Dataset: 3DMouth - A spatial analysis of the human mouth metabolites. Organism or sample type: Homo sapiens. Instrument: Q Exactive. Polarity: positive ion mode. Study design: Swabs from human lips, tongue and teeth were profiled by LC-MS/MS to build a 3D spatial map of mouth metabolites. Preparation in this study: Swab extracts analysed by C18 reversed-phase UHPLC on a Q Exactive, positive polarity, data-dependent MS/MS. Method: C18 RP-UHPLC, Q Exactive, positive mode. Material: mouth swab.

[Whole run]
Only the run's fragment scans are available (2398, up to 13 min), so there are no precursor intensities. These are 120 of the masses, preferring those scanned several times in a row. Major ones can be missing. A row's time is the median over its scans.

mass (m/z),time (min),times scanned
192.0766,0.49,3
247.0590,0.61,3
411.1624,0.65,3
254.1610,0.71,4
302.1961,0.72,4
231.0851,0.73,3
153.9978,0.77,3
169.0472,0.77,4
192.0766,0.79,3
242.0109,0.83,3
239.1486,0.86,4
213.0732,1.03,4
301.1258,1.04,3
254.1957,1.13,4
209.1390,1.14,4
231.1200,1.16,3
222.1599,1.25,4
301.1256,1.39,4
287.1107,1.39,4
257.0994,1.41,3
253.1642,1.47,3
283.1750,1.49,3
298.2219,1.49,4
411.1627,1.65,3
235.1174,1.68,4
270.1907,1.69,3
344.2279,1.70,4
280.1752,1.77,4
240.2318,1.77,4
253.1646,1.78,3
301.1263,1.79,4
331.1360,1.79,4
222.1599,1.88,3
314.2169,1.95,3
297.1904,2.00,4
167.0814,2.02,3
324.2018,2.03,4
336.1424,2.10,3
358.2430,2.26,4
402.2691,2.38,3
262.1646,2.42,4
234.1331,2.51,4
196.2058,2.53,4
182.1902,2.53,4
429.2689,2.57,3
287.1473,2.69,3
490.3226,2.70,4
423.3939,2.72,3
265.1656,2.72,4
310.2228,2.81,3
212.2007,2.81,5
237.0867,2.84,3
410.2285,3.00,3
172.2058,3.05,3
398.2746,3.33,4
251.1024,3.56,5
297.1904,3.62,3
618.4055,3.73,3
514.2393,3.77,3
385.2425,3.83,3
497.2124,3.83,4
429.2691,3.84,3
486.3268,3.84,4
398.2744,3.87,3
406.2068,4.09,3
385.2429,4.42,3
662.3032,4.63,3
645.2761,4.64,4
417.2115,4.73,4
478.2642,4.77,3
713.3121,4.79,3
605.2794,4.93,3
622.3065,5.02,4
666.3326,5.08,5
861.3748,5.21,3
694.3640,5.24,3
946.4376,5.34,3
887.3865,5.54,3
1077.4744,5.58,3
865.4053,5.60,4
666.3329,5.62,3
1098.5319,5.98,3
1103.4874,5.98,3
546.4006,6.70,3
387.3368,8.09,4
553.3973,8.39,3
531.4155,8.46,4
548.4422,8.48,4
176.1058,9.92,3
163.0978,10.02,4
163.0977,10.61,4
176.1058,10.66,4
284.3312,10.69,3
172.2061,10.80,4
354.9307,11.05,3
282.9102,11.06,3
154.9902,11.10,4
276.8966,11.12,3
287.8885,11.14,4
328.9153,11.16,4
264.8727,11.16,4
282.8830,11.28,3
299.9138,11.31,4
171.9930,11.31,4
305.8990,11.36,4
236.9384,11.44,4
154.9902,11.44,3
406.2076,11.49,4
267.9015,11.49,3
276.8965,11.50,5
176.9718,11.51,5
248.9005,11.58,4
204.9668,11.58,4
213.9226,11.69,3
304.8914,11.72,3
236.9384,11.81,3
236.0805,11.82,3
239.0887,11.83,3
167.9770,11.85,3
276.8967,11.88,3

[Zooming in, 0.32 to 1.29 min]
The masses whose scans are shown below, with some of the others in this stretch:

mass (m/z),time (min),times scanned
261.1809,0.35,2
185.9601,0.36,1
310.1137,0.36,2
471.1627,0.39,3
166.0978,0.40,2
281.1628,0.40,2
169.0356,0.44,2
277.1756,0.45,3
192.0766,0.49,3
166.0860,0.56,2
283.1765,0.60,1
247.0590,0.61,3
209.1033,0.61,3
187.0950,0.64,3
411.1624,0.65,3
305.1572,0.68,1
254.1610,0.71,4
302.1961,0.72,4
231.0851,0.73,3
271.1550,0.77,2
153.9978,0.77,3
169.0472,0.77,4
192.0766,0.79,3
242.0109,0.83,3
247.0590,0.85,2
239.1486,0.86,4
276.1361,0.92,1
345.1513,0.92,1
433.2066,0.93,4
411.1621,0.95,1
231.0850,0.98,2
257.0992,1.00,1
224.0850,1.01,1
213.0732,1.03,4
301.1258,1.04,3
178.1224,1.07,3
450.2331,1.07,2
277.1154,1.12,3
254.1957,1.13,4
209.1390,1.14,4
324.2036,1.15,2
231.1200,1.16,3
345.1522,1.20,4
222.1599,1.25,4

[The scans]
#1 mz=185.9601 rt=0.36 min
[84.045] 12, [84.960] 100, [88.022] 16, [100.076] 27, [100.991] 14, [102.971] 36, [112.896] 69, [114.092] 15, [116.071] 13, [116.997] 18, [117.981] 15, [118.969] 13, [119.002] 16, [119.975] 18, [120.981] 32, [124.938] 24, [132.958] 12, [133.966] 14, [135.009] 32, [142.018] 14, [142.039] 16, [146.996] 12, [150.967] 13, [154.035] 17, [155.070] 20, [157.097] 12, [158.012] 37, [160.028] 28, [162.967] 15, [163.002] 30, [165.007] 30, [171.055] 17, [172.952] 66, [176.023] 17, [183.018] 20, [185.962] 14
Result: No confident formula. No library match.

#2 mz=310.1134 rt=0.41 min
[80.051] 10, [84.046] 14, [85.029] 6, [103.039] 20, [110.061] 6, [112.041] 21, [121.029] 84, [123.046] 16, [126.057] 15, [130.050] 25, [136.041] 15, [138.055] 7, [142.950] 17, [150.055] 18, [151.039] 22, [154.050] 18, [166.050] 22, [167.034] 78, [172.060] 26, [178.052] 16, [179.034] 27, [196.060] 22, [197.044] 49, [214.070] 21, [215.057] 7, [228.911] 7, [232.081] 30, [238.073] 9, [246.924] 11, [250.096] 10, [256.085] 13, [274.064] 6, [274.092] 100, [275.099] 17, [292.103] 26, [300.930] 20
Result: [M+H]+, C11H19NO9, C(O)(C(O)CO)C1OC(O)(C(=O)O)CC(O)C1N=C(C)O, N-acetylneuraminate [level 2] Alternative with the same formula: Aceneuramic acid (CC(=O)NC(C(O)CC(=O)C(=O)O)C(O)C(O)C(O)CO). Belongs to Organooxygen compounds.
Peaks: 292.103 C11H18NO8+ (H2O lost) | 274.092 C11H16NO7+ (2 H2O lost) | 238.073 C11H12NO5+ | 232.081 C9H14NO6+ (C2H6O3 lost) | 215.057 C9H11O6+ | 214.070 C9H12NO5+ | 197.044 C9H9O5+ | 196.060 C9H10NO4+ | 179.034 C9H7O4+ | 178.052 C9H8NO3+ | 172.060 C7H10NO4+ | 167.034 C8H7O4+ | 166.050 C8H8NO3+ | 154.050 C7H8NO3+ | 151.039 C8H7O3+ | 150.055 C8H8NO2+ | 138.055 C7H8NO2+ | 136.041 C7H6NO2+ | 130.050 C5H8NO3+ | 126.057 C6H8NO2+ | 123.046 C7H7O2+ | 121.029 C7H5O2+ | 112.041 C5H6NO2+ | 110.061 C6H8NO+ | 103.039 C4H7O3+ | 85.029 C4H5O2+ | 84.046 C4H6NO+

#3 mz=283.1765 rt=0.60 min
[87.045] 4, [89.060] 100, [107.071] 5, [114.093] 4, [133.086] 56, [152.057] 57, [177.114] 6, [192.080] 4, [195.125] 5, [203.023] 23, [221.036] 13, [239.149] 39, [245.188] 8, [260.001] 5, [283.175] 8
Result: [M+H]+ of C12H26O7, probably Hexaethylene glycol, OCCOCCOCCOCCOCCOCCO. (p = 0.77). Likely class: Organooxygen compounds.
Peaks: 283.175 C12H27O7+ precursor | 239.149 C10H23O6+ (C2H4O lost) | 195.125 C8H19O5+ (C4H8O2 lost) | 177.114 C8H17O4+ | 107.071 C4H11O3+ | 89.060 C4H9O2+ | 87.045 C4H7O2+
Possible structures for C12H26O7 [M+H]+ (probability): Hexaethylene glycol, OCCOCCOCCOCCOCCOCCO 0.77 | not listed 0.23

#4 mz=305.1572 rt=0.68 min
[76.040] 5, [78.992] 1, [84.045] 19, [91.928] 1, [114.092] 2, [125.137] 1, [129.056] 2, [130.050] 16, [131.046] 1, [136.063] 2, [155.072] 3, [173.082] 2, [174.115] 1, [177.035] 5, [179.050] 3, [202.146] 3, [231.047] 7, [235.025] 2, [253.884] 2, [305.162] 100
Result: Comes out with scan 3, and together they fit one molecule, C12H26O7, as [M+H]+ there and [M+Na]+ here. Without that clue: Tentative composition C14H25O7+. This ion alone may not settle the call.

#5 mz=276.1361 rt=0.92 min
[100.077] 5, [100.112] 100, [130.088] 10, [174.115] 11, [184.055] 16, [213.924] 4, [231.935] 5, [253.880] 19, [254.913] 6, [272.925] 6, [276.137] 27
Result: Fragments with one fitting formula: 100.112 C6H14N+. Formula candidates: C12H23NO4P+, score 0.26; C11H22N3O3S+, score 0.13. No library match.

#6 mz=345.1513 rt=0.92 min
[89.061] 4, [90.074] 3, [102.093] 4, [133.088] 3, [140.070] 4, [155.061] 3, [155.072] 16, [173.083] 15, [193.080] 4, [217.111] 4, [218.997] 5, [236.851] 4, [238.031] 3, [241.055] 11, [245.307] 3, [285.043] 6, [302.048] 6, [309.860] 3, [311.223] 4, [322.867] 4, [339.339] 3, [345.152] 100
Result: The ion is C14H26NaO8+. This ion alone may not settle the call.

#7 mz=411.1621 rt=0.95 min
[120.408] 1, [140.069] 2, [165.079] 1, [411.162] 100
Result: The ion is C18H28NaO9+. This ion alone may not settle the call.

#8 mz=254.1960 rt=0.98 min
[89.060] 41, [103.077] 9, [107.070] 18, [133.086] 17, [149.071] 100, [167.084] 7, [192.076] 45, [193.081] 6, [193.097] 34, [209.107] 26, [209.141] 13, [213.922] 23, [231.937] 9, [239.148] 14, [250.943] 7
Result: Tentative composition C11H28NO5+. This scan alone may not settle the call. Much of the strong signal is not assigned to this ion.

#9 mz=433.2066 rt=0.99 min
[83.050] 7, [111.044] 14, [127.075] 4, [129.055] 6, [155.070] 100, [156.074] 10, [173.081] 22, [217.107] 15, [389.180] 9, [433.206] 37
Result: [M+H]+ of C20H32O10; best candidate, uncertain: 1,4,7,14,17,20-hexaoxacyclohexacosane-8,13,21,26-tetrone, O=C1CCCCC(=O)OCCOCCOC(=O)CCCCC(=O)OCCOCCO1. (p = 0.67).
Peaks: 433.206 C20H33O10+ precursor | 389.180 C18H29O9+ (C2H4O lost) | 217.107 C10H17O5+ | 129.055 C6H9O3+ | 127.075 C7H11O2+ | 111.044 C6H7O2+ | 83.050 C5H7O+
Possible structures for C20H32O10 [M+H]+ (probability): 1,4,7,14,17,20-hexaoxacyclohexacosane-8,13,21,26-tetrone, O=C1CCCCC(=O)OCCOCCOC(=O)CCCCC(=O)OCCOCCO1 0.67 | not listed 0.33

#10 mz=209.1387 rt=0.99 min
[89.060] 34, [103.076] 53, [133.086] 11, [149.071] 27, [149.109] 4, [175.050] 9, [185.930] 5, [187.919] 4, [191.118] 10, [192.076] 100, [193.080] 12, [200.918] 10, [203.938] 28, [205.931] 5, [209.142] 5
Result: The ion is C9H21O5+. Much of the strong signal is not assigned to this ion.

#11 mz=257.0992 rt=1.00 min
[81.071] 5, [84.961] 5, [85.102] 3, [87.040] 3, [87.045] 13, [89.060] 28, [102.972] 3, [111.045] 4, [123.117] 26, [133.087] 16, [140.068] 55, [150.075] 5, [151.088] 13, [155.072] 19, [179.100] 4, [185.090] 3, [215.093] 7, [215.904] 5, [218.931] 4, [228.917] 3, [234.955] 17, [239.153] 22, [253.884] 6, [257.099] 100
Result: The ion is C10H18NaO6+. This ion alone may not settle the call.

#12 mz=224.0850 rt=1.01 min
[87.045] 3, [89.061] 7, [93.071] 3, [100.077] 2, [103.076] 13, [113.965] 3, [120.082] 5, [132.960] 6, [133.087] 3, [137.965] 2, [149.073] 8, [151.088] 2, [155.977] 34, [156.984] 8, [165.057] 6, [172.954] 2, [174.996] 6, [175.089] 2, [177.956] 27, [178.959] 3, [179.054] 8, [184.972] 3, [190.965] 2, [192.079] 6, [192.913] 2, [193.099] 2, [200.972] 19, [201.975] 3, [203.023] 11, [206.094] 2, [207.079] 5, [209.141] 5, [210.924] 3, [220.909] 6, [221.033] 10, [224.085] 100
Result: Probably not a sample metabolite as such: calcium adduct ion, CaC8H21O2Cl+. (p = 0.57)

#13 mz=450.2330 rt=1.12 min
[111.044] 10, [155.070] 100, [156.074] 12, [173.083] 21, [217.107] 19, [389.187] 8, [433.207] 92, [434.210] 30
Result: The ion is C20H36NO10+. (p = 0.99). Likely class: Carboxylic acids and derivatives.
Peaks: 433.207 C20H33O10+ (NH3 lost) | 217.107 C10H17O5+ | 111.044 C6H7O2+

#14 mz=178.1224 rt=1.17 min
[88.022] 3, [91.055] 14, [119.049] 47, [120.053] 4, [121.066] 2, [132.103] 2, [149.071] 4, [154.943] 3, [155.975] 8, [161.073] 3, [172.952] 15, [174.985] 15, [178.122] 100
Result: The ion is C11H16NO+. (p = 1.00).
Peaks: 178.122 C11H16NO+ precursor | 121.066 C8H9O+ (C3H7N lost) | 119.049 C8H7O+ (C3H9N lost) | 91.055 C7H7+ (C4H9NO lost)

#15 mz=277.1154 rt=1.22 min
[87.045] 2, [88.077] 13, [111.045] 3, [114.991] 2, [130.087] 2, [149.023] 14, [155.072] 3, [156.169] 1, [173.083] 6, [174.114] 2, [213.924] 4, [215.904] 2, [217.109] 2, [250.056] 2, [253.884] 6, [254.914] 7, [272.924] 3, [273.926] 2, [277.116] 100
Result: Likely formula C12H18N2O4 ([M+Na]+, ion C12H18N2NaO4+). (p = 0.91). Likely class: Benzene and substituted derivatives. This ion alone may not settle the call.
Peaks: 277.116 C12H18N2NaO4+ precursor | 174.114 C8H16NO3+ | 149.023 C8H5O3+ | 130.087 C6H12NO2+ | 114.991 C4N2NaO+ | 111.045 C6H7O2+ | 88.077 C4H10NO+ | 87.045 C4H7O2+

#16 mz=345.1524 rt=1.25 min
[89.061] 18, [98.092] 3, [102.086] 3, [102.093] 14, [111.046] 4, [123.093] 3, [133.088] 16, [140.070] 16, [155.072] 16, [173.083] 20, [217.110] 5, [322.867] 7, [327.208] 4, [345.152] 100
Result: The ion is C14H26NaO8+. (p = 0.96). Likely class: Fatty Acyls. This ion alone may not settle the call.
Peaks: 345.152 C14H26NaO8+ precursor | 217.110 C10H17O5+ | 89.061 C4H9O2+

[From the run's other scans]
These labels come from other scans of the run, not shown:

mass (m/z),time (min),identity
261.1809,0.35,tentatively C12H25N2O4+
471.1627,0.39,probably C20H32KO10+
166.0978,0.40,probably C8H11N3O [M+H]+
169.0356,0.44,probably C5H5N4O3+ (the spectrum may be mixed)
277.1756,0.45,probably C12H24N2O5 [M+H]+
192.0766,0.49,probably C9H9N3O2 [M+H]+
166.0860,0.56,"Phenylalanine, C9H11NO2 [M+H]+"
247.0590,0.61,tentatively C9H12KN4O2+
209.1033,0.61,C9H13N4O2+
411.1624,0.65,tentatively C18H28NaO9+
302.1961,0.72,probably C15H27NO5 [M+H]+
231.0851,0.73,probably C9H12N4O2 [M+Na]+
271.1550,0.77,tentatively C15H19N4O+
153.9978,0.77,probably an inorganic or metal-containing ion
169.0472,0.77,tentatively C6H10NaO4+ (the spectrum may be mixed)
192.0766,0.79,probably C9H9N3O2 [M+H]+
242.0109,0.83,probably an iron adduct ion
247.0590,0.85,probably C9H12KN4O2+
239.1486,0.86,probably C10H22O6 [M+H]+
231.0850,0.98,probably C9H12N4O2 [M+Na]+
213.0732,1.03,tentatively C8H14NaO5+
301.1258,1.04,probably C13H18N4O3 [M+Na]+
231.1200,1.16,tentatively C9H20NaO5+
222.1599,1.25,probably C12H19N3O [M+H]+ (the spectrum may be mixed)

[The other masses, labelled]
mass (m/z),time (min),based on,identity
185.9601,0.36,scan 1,unknown
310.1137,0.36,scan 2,"putatively N-acetylneuraminate or an isomer, C11H19NO9 [M+H]+"
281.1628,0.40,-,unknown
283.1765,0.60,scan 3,"likely Hexaethylene glycol, C12H26O7 [M+H]+, usually a lab contaminant"
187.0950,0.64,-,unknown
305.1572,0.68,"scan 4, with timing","tentatively C14H25O7+, though it may just be [M+Na]+ of the molecule that gives 283.1765 (likely Hexaethylene glycol), usually a lab contaminant"
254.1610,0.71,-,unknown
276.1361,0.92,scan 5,unknown
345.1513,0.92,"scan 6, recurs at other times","probably C14H26NaO8+ (perhaps background, or a peak's tail)"
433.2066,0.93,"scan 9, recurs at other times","tentatively 1,4,7,14,17,20-hexaoxacyclohexacosane-8,13,21,26-tetrone, C20H32O10 [M+H]+, usually a lab contaminant (perhaps background, or a peak's tail)"
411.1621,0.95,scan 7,probably C18H28NaO9+
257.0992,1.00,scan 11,probably C10H18NaO6+
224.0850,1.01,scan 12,probably a calcium adduct ion
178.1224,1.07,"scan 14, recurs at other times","C11H16NO+ (perhaps background, or a peak's tail)"
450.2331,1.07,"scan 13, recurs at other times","C20H36NO10+ (perhaps background, or a peak's tail)"
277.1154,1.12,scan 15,probably C12H18N2O4 [M+Na]+
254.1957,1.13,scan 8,tentatively C11H28NO5+ (the spectrum may be mixed)
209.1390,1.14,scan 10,probably C9H21O5+ (the spectrum may be mixed)
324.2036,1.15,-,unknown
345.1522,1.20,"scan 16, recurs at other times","probably C14H26NaO8+ (perhaps background, or a peak's tail)"